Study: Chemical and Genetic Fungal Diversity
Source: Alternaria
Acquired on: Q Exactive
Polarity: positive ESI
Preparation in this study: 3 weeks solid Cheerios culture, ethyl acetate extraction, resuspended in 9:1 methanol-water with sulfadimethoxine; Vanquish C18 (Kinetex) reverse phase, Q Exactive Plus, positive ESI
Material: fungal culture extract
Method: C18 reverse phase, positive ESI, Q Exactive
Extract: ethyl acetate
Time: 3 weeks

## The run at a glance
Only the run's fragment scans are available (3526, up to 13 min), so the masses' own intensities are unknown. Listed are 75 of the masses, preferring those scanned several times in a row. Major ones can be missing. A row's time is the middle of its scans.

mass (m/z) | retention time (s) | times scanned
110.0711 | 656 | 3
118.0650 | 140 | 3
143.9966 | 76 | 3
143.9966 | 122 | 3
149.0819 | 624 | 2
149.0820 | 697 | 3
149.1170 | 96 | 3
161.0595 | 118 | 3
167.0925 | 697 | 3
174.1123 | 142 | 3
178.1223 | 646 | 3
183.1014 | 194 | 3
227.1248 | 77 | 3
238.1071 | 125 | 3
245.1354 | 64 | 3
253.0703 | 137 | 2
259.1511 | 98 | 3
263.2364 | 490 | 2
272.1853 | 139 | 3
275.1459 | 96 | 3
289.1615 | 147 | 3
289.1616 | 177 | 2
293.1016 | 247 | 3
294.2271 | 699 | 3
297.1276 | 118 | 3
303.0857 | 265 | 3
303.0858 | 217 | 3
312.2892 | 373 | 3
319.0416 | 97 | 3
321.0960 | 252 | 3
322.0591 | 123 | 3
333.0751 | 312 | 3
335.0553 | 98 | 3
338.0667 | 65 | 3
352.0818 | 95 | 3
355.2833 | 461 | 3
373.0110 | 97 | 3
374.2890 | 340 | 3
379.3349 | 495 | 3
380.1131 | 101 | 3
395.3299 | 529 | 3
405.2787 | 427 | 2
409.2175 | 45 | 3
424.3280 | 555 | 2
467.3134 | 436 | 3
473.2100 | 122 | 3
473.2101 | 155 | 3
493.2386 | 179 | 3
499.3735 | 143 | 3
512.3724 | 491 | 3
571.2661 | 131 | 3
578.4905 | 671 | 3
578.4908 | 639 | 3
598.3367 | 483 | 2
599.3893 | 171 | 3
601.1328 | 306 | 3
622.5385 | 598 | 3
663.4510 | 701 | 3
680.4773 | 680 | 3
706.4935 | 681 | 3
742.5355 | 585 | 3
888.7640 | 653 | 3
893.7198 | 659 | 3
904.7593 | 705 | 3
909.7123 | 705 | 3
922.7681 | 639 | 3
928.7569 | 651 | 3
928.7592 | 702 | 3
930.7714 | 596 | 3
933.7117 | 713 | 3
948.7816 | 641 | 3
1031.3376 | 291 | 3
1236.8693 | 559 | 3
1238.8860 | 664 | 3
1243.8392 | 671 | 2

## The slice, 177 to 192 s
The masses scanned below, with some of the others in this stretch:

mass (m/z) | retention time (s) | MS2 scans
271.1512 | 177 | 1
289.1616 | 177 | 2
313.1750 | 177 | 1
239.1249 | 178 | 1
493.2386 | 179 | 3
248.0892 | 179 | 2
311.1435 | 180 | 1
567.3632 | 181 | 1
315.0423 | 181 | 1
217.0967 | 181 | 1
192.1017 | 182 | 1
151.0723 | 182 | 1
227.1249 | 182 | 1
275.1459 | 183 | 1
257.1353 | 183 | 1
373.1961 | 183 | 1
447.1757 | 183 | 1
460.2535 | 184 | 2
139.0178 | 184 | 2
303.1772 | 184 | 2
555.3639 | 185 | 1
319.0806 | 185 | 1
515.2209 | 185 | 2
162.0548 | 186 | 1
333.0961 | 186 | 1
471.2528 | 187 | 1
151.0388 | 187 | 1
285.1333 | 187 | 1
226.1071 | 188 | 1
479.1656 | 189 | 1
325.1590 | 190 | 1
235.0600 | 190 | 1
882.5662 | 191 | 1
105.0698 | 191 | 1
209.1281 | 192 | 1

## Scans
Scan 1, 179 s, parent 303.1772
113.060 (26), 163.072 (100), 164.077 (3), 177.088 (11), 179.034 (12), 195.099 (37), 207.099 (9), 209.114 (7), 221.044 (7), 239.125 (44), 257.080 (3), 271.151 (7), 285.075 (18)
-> Best ion formula, uncertain: C11H23N6O4+. Confidence 0.69.
Peak assignments:
271.151: C10H19N6O3+ (loss of CH4O)
239.125: C9H15N6O2+
209.114: C8H13N6O+
207.099: C8H11N6O+
163.072: C6H7N6+
113.060: C6H9O2+

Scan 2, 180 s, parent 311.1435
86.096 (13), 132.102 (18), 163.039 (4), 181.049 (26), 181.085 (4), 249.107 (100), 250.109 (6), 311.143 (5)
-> Ion C10H20N6NaO4+, likely [M+Na]+ of C10H20N6O4; structure open. Confidence 0.87. Class: Organooxygen compounds. Another ion of the same compound would help confirm this.
Peak assignments:
311.143: C10H20N6NaO4+ precursor
249.107: C8H14N6NaO2+ (loss of C2H6O2)
132.102: C6H14NO2+
86.096: C5H12N+

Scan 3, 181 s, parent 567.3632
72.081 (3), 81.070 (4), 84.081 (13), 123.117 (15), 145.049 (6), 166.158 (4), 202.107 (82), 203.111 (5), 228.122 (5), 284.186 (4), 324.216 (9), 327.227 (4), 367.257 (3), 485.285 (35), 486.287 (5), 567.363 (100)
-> Ion C30H51N2O8+, likely [M+H]+ of C30H50N2O8; structure open. Confidence 0.89.
Peak assignments:
567.363: C30H51N2O8+ precursor
485.285: C24H41N2O8+ (loss of C6H10)
367.257: C20H35N2O4+
327.227: C17H31N2O4+
324.216: C18H30NO4+
284.186: C15H26NO4+
228.122: C11H18NO4+
202.107: C9H16NO4+
166.158: C11H20N+
145.049: C6H9O4+
123.117: C9H15+
84.081: C5H10N+
81.070: C6H9+

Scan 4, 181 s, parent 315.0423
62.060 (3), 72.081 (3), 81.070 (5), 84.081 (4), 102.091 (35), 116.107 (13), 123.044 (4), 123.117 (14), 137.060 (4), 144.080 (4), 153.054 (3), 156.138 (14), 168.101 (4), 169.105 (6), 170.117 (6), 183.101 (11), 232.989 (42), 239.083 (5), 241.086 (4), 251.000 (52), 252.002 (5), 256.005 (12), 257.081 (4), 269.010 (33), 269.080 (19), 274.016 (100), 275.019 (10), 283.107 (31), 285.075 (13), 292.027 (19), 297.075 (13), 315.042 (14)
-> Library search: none. No confident formula. Low-mass fragments fit 102.091 C5H12NO+, 81.070 C6H9+.

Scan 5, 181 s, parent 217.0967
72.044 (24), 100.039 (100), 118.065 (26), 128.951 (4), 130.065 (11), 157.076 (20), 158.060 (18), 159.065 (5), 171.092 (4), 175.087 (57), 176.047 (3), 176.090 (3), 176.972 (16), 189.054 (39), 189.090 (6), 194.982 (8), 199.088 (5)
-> [M+H]+ of C12H12N2O2, probably N-Acetyl-beta-oxotryptamine, CC(=O)NCC(=O)c1c[nH]c2ccccc12. Confidence 0.70. Class: Indoles and derivatives.
Peak assignments:
175.087: C10H11N2O+ (loss of C2H2O)
171.092: C11H11N2+ (loss of CH2O2)
158.060: C10H8NO+ (loss of C2H5NO)
157.076: C10H9N2+ (loss of C2H4O2)
130.065: C9H8N+ indolylmethyl (quinolinium)
118.065: C8H8N+ (loss of C4H5NO2)
100.039: C4H6NO2+
72.044: C3H6NO+
Chance of each structure for C12H12N2O2 [M+H]+:
N-Acetyl-beta-oxotryptamine, CC(=O)NCC(=O)c1c[nH]c2ccccc12 0.70
N-[(1S)-1-(1H-indol-3-yl)-2-oxoethyl]acetamide, CC(=O)NC(C=O)c1c[nH]c2ccccc12 0.04
not listed 0.26

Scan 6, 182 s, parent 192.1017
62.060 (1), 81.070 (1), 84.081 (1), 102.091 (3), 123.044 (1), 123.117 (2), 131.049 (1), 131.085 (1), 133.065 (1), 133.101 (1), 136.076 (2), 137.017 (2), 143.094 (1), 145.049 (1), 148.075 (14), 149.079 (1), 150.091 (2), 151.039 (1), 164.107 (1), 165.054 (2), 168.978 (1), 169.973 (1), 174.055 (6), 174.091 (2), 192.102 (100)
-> Composition C11H14NO2+; not identified further. Confidence 1.00.
Peak assignments:
192.102: C11H14NO2+ precursor
174.091: C11H12NO+ (loss of H2O)
164.107: C10H14NO+ (loss of CO)
150.091: C9H12NO+ (loss of C2H2O)
148.075: C9H10NO+ (loss of C2H4O)
136.076: C8H10NO+ (loss of C3H4O)
133.101: C10H13+ (loss of CHNO2)
133.065: C9H9O+ (loss of C2H5NO)
131.085: C10H11+ (loss of CH3NO2)
131.049: C9H7O+ (loss of C2H7NO)
123.044: C7H7O2+ (loss of C4H7N)
84.081: C5H10N+
81.070: C6H9+
62.060: C2H8NO+

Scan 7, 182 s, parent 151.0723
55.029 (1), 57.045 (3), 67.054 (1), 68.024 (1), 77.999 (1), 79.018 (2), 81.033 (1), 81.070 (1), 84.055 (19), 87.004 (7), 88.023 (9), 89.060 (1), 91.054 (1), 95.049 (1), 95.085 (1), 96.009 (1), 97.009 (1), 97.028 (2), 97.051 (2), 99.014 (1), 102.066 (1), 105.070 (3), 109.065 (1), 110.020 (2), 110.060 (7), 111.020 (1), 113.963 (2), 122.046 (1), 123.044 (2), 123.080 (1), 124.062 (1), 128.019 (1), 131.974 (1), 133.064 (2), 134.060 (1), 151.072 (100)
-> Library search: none. No confident formula. Low-mass fragments fit 110.060 C6H8NO+, 97.051 C3H5N4+, 95.085 C7H11+, 95.049 C6H7O+, 84.055 C3H6N3+, 79.018 C5H3O+, 68.024 C2H2N3+, 57.045 C2H5N2+.

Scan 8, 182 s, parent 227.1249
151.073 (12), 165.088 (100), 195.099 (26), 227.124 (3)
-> Best ion formula, uncertain: C10H20NaO4+. Another ion of the same compound would help confirm this. Confidence 0.87.
Peak assignments:
227.124: C10H20NaO4+ precursor
195.099: C9H16NaO3+ (loss of CH4O)
165.088: C8H14NaO2+ (loss of C2H6O2)
151.073: C7H12NaO2+ (loss of C3H8O2)

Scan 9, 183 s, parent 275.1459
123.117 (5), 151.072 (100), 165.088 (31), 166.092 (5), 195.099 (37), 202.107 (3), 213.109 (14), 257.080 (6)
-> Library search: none. No confident formula. Low-mass fragments fit 123.117 C9H15+.

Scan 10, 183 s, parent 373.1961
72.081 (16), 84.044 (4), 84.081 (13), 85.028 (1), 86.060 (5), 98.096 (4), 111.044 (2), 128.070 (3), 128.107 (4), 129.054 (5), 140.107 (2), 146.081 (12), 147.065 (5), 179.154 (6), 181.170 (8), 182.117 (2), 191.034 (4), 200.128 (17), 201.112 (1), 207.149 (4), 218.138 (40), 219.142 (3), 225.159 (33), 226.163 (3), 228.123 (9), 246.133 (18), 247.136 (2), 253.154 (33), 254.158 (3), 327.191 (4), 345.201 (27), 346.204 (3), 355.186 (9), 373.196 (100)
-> Ion C17H29N2O7+, likely [M+H]+ of C17H28N2O7; structure open. Confidence 0.85.
Peak assignments:
373.196: C17H29N2O7+ precursor
355.186: C17H27N2O6+ (loss of H2O)
345.201: C16H29N2O6+ (loss of CO)
327.191: C16H27N2O5+ (loss of CH2O2)
253.154: C13H21N2O3+
246.133: C11H20NO5+
228.123: C11H18NO4+
225.159: C12H21N2O2+
218.138: C10H20NO4+
207.149: C12H19N2O+
200.128: C10H18NO3+
191.034: C10H7O4+
181.170: C11H21N2+
179.154: C11H19N2+
147.065: C6H11O4+
146.081: C6H12NO3+
129.054: C6H9O3+
128.107: C7H14NO+
128.070: C6H10NO2+
111.044: C6H7O2+
98.096: C6H12N+
86.060: C4H8NO+
84.081: C5H10N+
84.044: C4H6NO+
72.081: C4H10N+

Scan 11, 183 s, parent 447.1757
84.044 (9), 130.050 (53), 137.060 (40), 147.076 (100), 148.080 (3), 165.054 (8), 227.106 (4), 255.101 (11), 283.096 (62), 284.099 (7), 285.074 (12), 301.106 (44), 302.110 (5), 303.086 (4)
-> Ion C22H27N2O8+, likely [M+H]+ of C22H26N2O8; structure open. Confidence 0.78.
Peak assignments:
303.086: C16H15O6+
301.106: C17H17O5+
283.096: C17H15O4+
255.101: C16H15O3+
227.106: C15H15O2+
165.054: C9H9O3+
147.076: C5H11N2O3+
137.060: C8H9O2+
130.050: C5H8NO3+
84.044: C4H6NO+

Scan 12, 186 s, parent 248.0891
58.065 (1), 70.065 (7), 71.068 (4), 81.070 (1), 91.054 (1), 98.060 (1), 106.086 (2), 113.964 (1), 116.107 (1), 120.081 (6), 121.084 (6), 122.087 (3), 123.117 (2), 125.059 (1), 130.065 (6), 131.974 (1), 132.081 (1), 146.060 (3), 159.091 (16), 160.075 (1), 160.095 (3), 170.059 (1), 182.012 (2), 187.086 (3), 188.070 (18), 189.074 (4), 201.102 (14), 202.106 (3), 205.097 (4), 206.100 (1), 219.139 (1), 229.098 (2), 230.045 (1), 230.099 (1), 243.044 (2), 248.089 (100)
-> Best ion formula, uncertain: C11H15NNaO4+. This scan alone may not settle the call.

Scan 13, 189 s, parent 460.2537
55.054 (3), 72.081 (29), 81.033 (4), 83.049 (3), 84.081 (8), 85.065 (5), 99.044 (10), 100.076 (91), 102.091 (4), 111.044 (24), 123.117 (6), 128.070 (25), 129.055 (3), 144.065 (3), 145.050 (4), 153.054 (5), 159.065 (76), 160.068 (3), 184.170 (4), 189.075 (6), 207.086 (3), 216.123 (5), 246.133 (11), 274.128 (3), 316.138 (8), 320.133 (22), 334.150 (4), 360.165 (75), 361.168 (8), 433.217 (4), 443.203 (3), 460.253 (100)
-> Ion C22H38NO9+, likely [M+H]+ of C22H37NO9; structure open. This scan alone may not settle the call. Confidence 0.74.
Peak assignments:
460.253: C22H38NO9+ precursor
360.165: C16H26NO8+
334.150: C14H24NO8+
320.133: C13H22NO8+
316.138: C14H22NO7+
246.133: C11H20NO5+
216.123: C10H18NO4+
189.075: C8H13O5+
184.170: C11H22NO+
159.065: C7H11O4+
153.054: C8H9O3+
145.050: C6H9O4+
128.070: C6H10NO2+
123.117: C9H15+
111.044: C6H7O2+
100.076: C5H10NO+
99.044: C5H7O2+
85.065: C5H9O+
84.081: C5H10N+
81.033: C5H5O+
72.081: C4H10N+
Chance of each structure for C22H37NO9 [M+H]+:
COC(=O)CCC(=O)OCCOC(=O)CCC(=O)OCCN1C(C)(C)CC(O)CC1(C)C (in silico) 0.13
not listed 0.87

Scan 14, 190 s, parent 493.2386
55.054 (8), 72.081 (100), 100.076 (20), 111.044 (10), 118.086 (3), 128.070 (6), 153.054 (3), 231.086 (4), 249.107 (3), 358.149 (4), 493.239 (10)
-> Best ion formula, uncertain: C21H37N2O11+. Another ion of the same compound would help confirm this. Confidence 0.78.
Peak assignments:
493.239: C21H37N2O11+ precursor
358.149: C16H24NO8+
231.086: C10H15O6+
128.070: C6H10NO2+
111.044: C6H7O2+
100.076: C5H10NO+
72.081: C4H10N+
55.054: C4H7+

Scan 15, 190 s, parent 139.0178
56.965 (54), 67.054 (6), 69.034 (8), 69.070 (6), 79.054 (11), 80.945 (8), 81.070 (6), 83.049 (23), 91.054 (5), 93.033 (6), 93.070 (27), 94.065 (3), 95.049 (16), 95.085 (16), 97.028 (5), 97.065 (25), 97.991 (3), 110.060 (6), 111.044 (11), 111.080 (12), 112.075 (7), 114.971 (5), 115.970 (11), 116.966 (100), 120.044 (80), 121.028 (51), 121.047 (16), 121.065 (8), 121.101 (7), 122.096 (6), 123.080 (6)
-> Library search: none. No confident formula.

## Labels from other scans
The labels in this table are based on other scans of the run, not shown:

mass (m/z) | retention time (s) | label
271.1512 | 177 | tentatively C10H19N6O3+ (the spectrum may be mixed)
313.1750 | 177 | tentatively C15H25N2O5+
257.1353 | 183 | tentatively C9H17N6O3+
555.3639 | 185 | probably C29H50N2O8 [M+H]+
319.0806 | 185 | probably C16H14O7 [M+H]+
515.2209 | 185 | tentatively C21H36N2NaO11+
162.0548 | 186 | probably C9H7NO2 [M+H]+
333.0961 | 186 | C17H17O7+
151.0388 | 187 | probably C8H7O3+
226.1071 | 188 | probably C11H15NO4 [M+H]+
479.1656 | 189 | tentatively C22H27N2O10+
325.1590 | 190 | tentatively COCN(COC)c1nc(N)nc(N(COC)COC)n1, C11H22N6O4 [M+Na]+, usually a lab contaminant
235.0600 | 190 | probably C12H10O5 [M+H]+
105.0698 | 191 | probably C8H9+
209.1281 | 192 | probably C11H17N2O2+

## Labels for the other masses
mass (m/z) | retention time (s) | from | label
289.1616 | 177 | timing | probably [M+H]+ of the molecule that gives 311.1435 (C10H20N6O4)
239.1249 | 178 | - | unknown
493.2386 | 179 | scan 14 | tentatively C21H37N2O11+
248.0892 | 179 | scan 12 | tentatively C11H15NNaO4+
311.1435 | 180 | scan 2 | probably C10H20N6O4 [M+Na]+
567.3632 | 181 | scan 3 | probably C30H50N2O8 [M+H]+
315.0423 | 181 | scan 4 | unknown
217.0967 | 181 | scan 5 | likely N-Acetyl-beta-oxotryptamine, C12H12N2O2 [M+H]+
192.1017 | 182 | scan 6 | C11H14NO2+
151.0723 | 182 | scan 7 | unknown
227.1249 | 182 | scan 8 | tentatively C10H20NaO4+
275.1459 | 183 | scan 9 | unknown
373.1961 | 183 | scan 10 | probably C17H28N2O7 [M+H]+
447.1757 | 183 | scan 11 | probably C22H26N2O8 [M+H]+
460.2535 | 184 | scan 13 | probably C22H37NO9 [M+H]+
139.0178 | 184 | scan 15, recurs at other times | unknown (perhaps background, or a peak's tail)
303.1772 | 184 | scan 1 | tentatively C11H23N6O4+
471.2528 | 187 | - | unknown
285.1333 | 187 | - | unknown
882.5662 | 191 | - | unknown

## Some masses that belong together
- At 180 s, 2 masses probably come from one molecule, C10H20N6O4: 311.1435 [M+Na]+ and 289.1616 [M+H]+.